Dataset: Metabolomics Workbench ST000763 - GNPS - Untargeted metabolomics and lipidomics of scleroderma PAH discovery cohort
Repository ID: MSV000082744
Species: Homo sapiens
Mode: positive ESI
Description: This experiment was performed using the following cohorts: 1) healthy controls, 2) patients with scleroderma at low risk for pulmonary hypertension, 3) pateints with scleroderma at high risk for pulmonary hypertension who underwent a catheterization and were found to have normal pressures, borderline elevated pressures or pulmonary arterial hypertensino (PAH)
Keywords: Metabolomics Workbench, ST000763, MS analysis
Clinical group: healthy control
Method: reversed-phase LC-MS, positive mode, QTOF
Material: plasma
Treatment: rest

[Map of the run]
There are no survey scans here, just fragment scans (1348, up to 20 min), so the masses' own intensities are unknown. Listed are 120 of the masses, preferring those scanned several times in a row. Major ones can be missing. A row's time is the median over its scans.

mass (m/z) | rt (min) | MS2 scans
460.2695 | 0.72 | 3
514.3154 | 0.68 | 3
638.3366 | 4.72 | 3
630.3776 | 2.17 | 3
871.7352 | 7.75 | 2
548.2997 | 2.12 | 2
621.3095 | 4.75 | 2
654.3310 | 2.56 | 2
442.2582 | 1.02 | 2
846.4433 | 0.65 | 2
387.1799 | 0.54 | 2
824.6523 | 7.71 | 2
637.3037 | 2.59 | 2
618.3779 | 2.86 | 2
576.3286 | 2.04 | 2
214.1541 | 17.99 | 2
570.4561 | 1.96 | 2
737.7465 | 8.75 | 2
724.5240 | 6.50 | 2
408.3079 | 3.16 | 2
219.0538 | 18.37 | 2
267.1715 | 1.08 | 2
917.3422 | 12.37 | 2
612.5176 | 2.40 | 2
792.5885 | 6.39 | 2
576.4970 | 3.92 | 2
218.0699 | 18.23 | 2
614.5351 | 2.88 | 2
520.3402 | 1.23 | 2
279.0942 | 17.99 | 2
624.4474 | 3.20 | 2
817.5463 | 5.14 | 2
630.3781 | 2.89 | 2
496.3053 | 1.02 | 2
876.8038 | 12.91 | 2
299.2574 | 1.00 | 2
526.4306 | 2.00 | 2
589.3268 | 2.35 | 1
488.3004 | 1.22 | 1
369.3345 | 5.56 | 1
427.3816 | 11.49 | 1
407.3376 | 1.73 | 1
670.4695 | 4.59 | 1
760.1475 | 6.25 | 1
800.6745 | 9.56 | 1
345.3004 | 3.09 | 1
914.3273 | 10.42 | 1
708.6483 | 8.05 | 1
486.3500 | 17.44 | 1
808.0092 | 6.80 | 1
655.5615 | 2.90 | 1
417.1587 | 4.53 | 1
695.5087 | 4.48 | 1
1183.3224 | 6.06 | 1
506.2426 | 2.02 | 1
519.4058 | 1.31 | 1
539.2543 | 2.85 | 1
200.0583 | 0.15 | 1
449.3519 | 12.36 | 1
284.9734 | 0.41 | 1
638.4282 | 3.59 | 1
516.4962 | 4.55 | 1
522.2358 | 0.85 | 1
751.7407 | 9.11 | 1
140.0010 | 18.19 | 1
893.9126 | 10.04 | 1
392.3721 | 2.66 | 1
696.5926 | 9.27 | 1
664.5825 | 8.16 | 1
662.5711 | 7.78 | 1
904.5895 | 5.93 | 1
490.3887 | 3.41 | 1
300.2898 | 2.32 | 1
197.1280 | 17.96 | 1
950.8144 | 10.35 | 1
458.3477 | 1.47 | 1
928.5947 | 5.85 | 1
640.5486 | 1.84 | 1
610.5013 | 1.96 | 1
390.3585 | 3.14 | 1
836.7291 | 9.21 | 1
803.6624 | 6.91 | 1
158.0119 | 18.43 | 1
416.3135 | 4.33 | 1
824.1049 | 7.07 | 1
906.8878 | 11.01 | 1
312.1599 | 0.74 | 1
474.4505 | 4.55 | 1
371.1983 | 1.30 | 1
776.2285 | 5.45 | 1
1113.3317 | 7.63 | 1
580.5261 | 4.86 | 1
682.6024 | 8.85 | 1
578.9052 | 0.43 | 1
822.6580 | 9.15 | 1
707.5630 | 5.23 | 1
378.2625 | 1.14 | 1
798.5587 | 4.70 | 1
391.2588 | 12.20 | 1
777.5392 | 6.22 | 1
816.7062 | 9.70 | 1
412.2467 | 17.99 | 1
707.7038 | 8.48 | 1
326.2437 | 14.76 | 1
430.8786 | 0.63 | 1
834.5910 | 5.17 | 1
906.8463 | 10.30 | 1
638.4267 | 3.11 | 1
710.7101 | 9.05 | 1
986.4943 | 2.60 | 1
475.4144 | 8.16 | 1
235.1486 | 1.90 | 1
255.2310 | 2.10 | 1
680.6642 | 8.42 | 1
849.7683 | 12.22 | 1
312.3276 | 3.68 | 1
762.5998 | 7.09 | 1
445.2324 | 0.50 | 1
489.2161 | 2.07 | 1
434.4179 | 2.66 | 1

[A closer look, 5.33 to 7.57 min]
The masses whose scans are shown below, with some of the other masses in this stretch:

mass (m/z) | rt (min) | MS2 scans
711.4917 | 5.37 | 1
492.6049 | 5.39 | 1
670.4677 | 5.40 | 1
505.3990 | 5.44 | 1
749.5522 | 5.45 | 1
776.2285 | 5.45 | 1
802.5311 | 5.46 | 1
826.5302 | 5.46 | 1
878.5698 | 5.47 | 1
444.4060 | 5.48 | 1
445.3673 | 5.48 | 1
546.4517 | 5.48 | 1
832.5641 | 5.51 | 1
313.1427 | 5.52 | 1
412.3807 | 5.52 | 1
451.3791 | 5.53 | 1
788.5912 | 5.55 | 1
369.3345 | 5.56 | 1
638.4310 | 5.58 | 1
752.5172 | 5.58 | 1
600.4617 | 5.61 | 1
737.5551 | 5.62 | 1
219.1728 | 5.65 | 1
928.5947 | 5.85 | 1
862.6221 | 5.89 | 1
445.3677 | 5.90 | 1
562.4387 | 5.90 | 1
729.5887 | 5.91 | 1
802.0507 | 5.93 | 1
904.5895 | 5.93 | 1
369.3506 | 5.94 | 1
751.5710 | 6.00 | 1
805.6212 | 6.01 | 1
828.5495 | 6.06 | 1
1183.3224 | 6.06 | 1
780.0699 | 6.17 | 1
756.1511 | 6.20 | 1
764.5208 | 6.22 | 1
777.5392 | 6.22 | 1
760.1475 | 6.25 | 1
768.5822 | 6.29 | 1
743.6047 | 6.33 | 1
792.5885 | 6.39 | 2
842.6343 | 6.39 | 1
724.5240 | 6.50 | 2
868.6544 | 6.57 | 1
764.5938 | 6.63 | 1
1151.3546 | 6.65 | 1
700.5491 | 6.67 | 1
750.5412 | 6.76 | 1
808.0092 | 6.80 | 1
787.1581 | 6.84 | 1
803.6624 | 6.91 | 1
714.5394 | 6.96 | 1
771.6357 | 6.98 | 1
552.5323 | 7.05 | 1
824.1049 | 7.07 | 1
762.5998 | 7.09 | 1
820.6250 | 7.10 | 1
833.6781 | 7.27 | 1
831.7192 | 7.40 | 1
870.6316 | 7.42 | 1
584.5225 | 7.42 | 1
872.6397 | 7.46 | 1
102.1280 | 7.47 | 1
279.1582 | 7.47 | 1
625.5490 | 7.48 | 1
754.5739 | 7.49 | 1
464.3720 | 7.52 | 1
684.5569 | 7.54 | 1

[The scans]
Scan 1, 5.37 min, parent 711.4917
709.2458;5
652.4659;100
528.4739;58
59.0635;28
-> Tentative composition C42H67N2O7+. This ion alone may not settle the call.

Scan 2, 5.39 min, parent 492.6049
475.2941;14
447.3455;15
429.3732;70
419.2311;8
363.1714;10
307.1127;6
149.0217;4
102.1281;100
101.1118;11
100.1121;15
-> Low-mass fragments fit 102.1281 C6H16N+, 100.1121 C6H14N+.

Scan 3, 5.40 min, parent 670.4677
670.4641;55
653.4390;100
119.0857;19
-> C40H64NO7+; most likely C40H60O7 as [M+NH4]+. No structure assigned.
Assigned peaks: 119.0857 C9H11+; 653.4390 C40H61O7+ (loss of NH3); 670.4641 precursor

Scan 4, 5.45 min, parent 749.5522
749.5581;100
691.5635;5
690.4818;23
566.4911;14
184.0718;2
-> C41H79N2NaO6P+; most likely C41H79N2O6P as [M+Na]+. No structure assigned. Likely class: Sphingolipids.
Assigned peaks: 690.4818 C38H70NNaO6P+ (loss of C3H9N); 749.5581 precursor

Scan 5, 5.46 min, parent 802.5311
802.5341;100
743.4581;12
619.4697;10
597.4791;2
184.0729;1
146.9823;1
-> Tentative composition C44H78NNaO8P+. Likely class: Glycerophospholipids.
Assigned peaks: 146.9823 C2H5NaO4P+; 802.5341 precursor

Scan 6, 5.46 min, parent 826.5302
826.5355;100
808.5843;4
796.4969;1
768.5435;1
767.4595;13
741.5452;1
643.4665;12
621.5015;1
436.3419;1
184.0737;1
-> C46H78NNaO8P+; most likely C46H78NO8P as [M+Na]+. No structure assigned. Likely class: Glycerophospholipids.
Assigned peaks: 767.4595 C43H69NaO8P+ (loss of C3H9N); 826.5355 precursor

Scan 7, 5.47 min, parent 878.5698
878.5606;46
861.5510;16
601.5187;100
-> C45H85NO13P+; most likely C45H81O13P as [M+NH4]+. No structure assigned. Likely class: Glycerophospholipids.
Assigned peaks: 601.5187 C39H69O4+; 861.5510 C45H82O13P+ (loss of NH3)

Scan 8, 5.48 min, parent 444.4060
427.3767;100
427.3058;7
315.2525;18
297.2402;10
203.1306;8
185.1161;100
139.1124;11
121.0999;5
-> The ion is C26H54NO4+. This ion alone may not settle the call.
Assigned peaks: 139.1124 C9H15O+; 315.2525 C18H35O4+; 427.3767 C26H51O4+ (loss of NH3)

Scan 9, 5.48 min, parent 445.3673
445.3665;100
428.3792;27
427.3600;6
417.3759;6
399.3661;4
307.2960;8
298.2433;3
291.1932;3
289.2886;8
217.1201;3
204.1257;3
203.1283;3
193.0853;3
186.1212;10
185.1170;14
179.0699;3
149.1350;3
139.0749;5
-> The ion is C29H49O3+. This scan alone may not settle the call.

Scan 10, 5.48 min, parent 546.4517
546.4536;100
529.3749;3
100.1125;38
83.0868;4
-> Tentative composition C34H60NO4+. This scan alone may not settle the call.
Assigned peaks: 100.1125 C6H14N+; 546.4536 precursor

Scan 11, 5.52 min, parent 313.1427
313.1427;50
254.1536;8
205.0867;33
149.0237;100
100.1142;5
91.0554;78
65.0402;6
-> Likely Benzyl butyl phthalate, CCCCOC(=O)c1ccccc1C(=O)OCc1ccccc1 or a close isomer (C19H20O4, [M+H]+). Likely class: Benzene and substituted derivatives. This scan alone may not settle the call.
Assigned peaks: 149.0237 C8H5O3+; 205.0867 C12H13O3+; 313.1427 precursor

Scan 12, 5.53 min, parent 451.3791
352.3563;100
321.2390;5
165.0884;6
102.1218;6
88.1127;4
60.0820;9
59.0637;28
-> Tentative composition C28H51O4+. This scan alone may not settle the call.

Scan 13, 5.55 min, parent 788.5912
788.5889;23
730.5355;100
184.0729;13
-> Tentative composition C42H83N3O8P+.
Assigned peaks: 730.5355 C40H77NO8P+ (loss of C2H6N2); 788.5889 precursor
Chance of each structure for C42H82N3O8P [M+H]+: 0.14 CCCCCCCCCCCCCCCC(=O)OCC(COP(=O)([O-])OCC[N+](C)(C)C)OC(=O)CCCCCCCCCCCCC1(CCCC)N=N1; 0.05 CCCCCCCCCCCCCCCCCC(=O)OCC(COP(=O)([O-])OCC[N+](C)(C)C)OC(=O)CCCCCCCCCCC1(CCCC)N=N1; 0.03 CCCCCCCCCCCCCCCCCC(=O)OCC(COP(=O)([O-])OCC[N+](C)(C)C)OC(=O)CCCCC1(CCCCCCCCCC)N=N1; 0.78 something else

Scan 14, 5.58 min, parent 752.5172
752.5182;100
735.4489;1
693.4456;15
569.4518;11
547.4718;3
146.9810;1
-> C40H76NNaO8P+; most likely C40H76NO8P as [M+Na]+. No structure assigned. Likely class: Glycerophospholipids.
Assigned peaks: 146.9810 C2H5NaO4P+; 693.4456 C37H67NaO8P+ (loss of C3H9N); 752.5182 precursor

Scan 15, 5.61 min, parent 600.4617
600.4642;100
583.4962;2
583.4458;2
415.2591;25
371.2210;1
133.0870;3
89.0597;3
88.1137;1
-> Low-mass fragments fit 133.0870 C6H13O3+, 89.0597 C4H9O2+.

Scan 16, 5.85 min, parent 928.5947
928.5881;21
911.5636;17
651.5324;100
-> [M+NH4]+ of PI 40:6, C49H83O13P (rule-based lipid annotation).
Assigned peaks: 911.5636 C49H84O13P+ (loss of NH3); 928.5881 precursor

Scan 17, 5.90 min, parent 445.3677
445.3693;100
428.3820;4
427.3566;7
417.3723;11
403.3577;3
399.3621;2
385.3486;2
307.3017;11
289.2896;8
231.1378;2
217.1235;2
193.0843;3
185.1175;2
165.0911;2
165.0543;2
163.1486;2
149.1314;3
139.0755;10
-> The ion is C29H49O3+.
Assigned peaks: 139.0755 C8H11O2+; 163.1486 C12H19+; 165.0543 C9H9O3+; 165.0911 C10H13O2+; 185.1175 C10H17O3+; 217.1235 C14H17O2+; 231.1378 C15H19O2+; 289.2896 C21H37+; 307.3017 C21H39O+; 385.3486 C27H45O+ (loss of C2H4O2); 399.3621 C28H47O+ (loss of CH2O2); 403.3577 C27H47O2+ (loss of C2H2O); 417.3723 C28H49O2+ (loss of CO); 427.3566 C29H47O2+ (loss of H2O); 445.3693 precursor

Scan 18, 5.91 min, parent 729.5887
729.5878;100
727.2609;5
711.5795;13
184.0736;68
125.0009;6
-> Fragments are those of a sphingomyelin. Mass fits SM 36:2;O2, C41H81N2O6P, as [M+H]+. Sum composition; the individual chains are not resolved.
Assigned peaks: 125.0009 C2H6O4P+; 184.0736 C5H15NO4P+; 711.5795 C41H80N2O5P+ (loss of H2O); 729.5878 precursor

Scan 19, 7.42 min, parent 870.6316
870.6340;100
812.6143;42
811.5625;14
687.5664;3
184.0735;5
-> Tentative composition C50H90NNaO7P+.

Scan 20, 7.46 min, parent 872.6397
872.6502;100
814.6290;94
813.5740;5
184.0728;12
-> A weak lead: PC O-42:6, C50H90NO7P, [M+Na]+. What was isolated is the M+2 isotope of that ion.

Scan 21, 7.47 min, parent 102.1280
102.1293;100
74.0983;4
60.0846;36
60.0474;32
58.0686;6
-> Tentative composition C6H16N+.

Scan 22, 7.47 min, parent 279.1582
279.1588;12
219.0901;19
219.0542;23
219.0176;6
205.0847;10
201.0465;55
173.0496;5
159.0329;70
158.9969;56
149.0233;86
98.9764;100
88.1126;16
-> Tentative composition C16H23O4+. Possibly formed in the source. Much of the strong signal is not assigned to this ion.

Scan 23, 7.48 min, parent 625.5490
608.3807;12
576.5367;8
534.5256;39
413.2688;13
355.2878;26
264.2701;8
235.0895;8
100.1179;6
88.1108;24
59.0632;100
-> Tentative composition C37H73N2O5+. This ion alone may not settle the call.

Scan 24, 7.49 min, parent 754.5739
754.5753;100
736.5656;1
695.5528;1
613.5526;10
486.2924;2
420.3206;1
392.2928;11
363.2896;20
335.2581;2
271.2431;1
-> A weak lead: PE O-38:4, C43H80NO7P, [M+H]+.
Assigned peaks: 271.2431 C20H31+; 335.2581 C21H35O3+; 363.2896 C23H39O3+; 613.5526 C41H73O3+; 736.5656 C43H79NO6P+ (loss of H2O); 754.5753 precursor

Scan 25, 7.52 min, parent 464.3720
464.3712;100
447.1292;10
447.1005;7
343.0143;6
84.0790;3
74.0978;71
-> Tentative composition C28H50NO4+. This scan alone may not settle the call.

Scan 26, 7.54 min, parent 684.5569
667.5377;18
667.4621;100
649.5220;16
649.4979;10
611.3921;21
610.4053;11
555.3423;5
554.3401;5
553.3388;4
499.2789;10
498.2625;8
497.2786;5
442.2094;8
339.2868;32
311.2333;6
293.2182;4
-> The ion is C43H74NO5+. This scan alone may not settle the call.

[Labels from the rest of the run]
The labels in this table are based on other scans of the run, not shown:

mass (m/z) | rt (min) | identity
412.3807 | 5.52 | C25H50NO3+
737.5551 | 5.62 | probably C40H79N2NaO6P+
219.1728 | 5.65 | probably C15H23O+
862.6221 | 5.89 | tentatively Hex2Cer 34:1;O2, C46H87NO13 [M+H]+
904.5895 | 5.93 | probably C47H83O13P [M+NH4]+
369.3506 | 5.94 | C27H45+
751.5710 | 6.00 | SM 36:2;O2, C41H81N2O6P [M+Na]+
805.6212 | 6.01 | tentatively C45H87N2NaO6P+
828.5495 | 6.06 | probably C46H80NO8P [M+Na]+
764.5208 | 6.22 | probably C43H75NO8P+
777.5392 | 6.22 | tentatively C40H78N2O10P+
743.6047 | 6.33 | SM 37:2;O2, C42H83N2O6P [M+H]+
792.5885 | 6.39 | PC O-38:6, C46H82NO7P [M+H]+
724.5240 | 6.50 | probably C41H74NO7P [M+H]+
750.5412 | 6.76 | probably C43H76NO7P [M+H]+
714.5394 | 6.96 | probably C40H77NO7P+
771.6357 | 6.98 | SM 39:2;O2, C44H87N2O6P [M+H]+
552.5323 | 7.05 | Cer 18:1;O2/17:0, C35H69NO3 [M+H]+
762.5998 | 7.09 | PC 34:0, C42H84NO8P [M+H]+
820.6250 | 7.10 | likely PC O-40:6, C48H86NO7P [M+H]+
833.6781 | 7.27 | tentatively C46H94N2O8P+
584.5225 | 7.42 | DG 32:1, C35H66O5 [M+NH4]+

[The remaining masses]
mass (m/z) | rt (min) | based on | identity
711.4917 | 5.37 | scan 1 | tentatively C42H67N2O7+
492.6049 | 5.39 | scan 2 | no label
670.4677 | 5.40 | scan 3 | probably C40H60O7 [M+NH4]+
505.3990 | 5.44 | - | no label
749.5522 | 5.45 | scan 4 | probably C41H79N2O6P [M+Na]+
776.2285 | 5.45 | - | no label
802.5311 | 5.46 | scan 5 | tentatively C44H78NNaO8P+
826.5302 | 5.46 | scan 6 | probably C46H78NO8P [M+Na]+
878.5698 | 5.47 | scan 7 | probably C45H81O13P [M+NH4]+
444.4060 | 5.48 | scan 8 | probably C26H54NO4+
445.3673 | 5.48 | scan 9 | probably C29H49O3+
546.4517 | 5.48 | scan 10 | tentatively C34H60NO4+
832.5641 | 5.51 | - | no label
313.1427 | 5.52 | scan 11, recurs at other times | likely Benzyl butyl phthalate or an isomer, C19H20O4 [M+H]+, usually a lab contaminant (perhaps background, or a peak's tail)
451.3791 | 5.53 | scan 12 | tentatively C28H51O4+
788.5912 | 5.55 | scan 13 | tentatively C42H83N3O8P+
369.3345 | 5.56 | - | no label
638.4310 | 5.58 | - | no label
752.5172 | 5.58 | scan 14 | probably C40H76NO8P [M+Na]+
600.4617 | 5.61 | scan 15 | no label
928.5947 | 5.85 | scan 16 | PI 40:6, C49H83O13P [M+NH4]+
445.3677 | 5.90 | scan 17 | C29H49O3+
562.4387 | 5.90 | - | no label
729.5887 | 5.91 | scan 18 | SM 36:2;O2, C41H81N2O6P [M+H]+
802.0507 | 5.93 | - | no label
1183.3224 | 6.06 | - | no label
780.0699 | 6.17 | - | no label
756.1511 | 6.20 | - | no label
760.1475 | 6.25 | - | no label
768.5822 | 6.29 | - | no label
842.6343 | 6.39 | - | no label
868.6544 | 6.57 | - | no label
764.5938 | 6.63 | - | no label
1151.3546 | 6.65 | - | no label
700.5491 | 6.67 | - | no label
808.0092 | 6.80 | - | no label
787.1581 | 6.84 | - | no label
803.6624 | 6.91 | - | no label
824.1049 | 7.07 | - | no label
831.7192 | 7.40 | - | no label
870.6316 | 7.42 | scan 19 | tentatively C50H90NNaO7P+
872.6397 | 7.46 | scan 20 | perhaps an isotope peak of C50H90NNaO7P+
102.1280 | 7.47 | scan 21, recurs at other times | tentatively C6H16N+ (perhaps background, or a peak's tail)
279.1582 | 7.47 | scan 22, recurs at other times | tentatively C16H23O4+ (the spectrum may be mixed) (perhaps background, or a peak's tail)
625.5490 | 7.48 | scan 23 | tentatively C37H73N2O5+
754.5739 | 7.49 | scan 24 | tentatively PE O-38:4, C43H80NO7P [M+H]+
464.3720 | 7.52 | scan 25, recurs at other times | tentatively C28H50NO4+ (perhaps background, or a peak's tail)
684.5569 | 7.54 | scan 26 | probably C43H74NO5+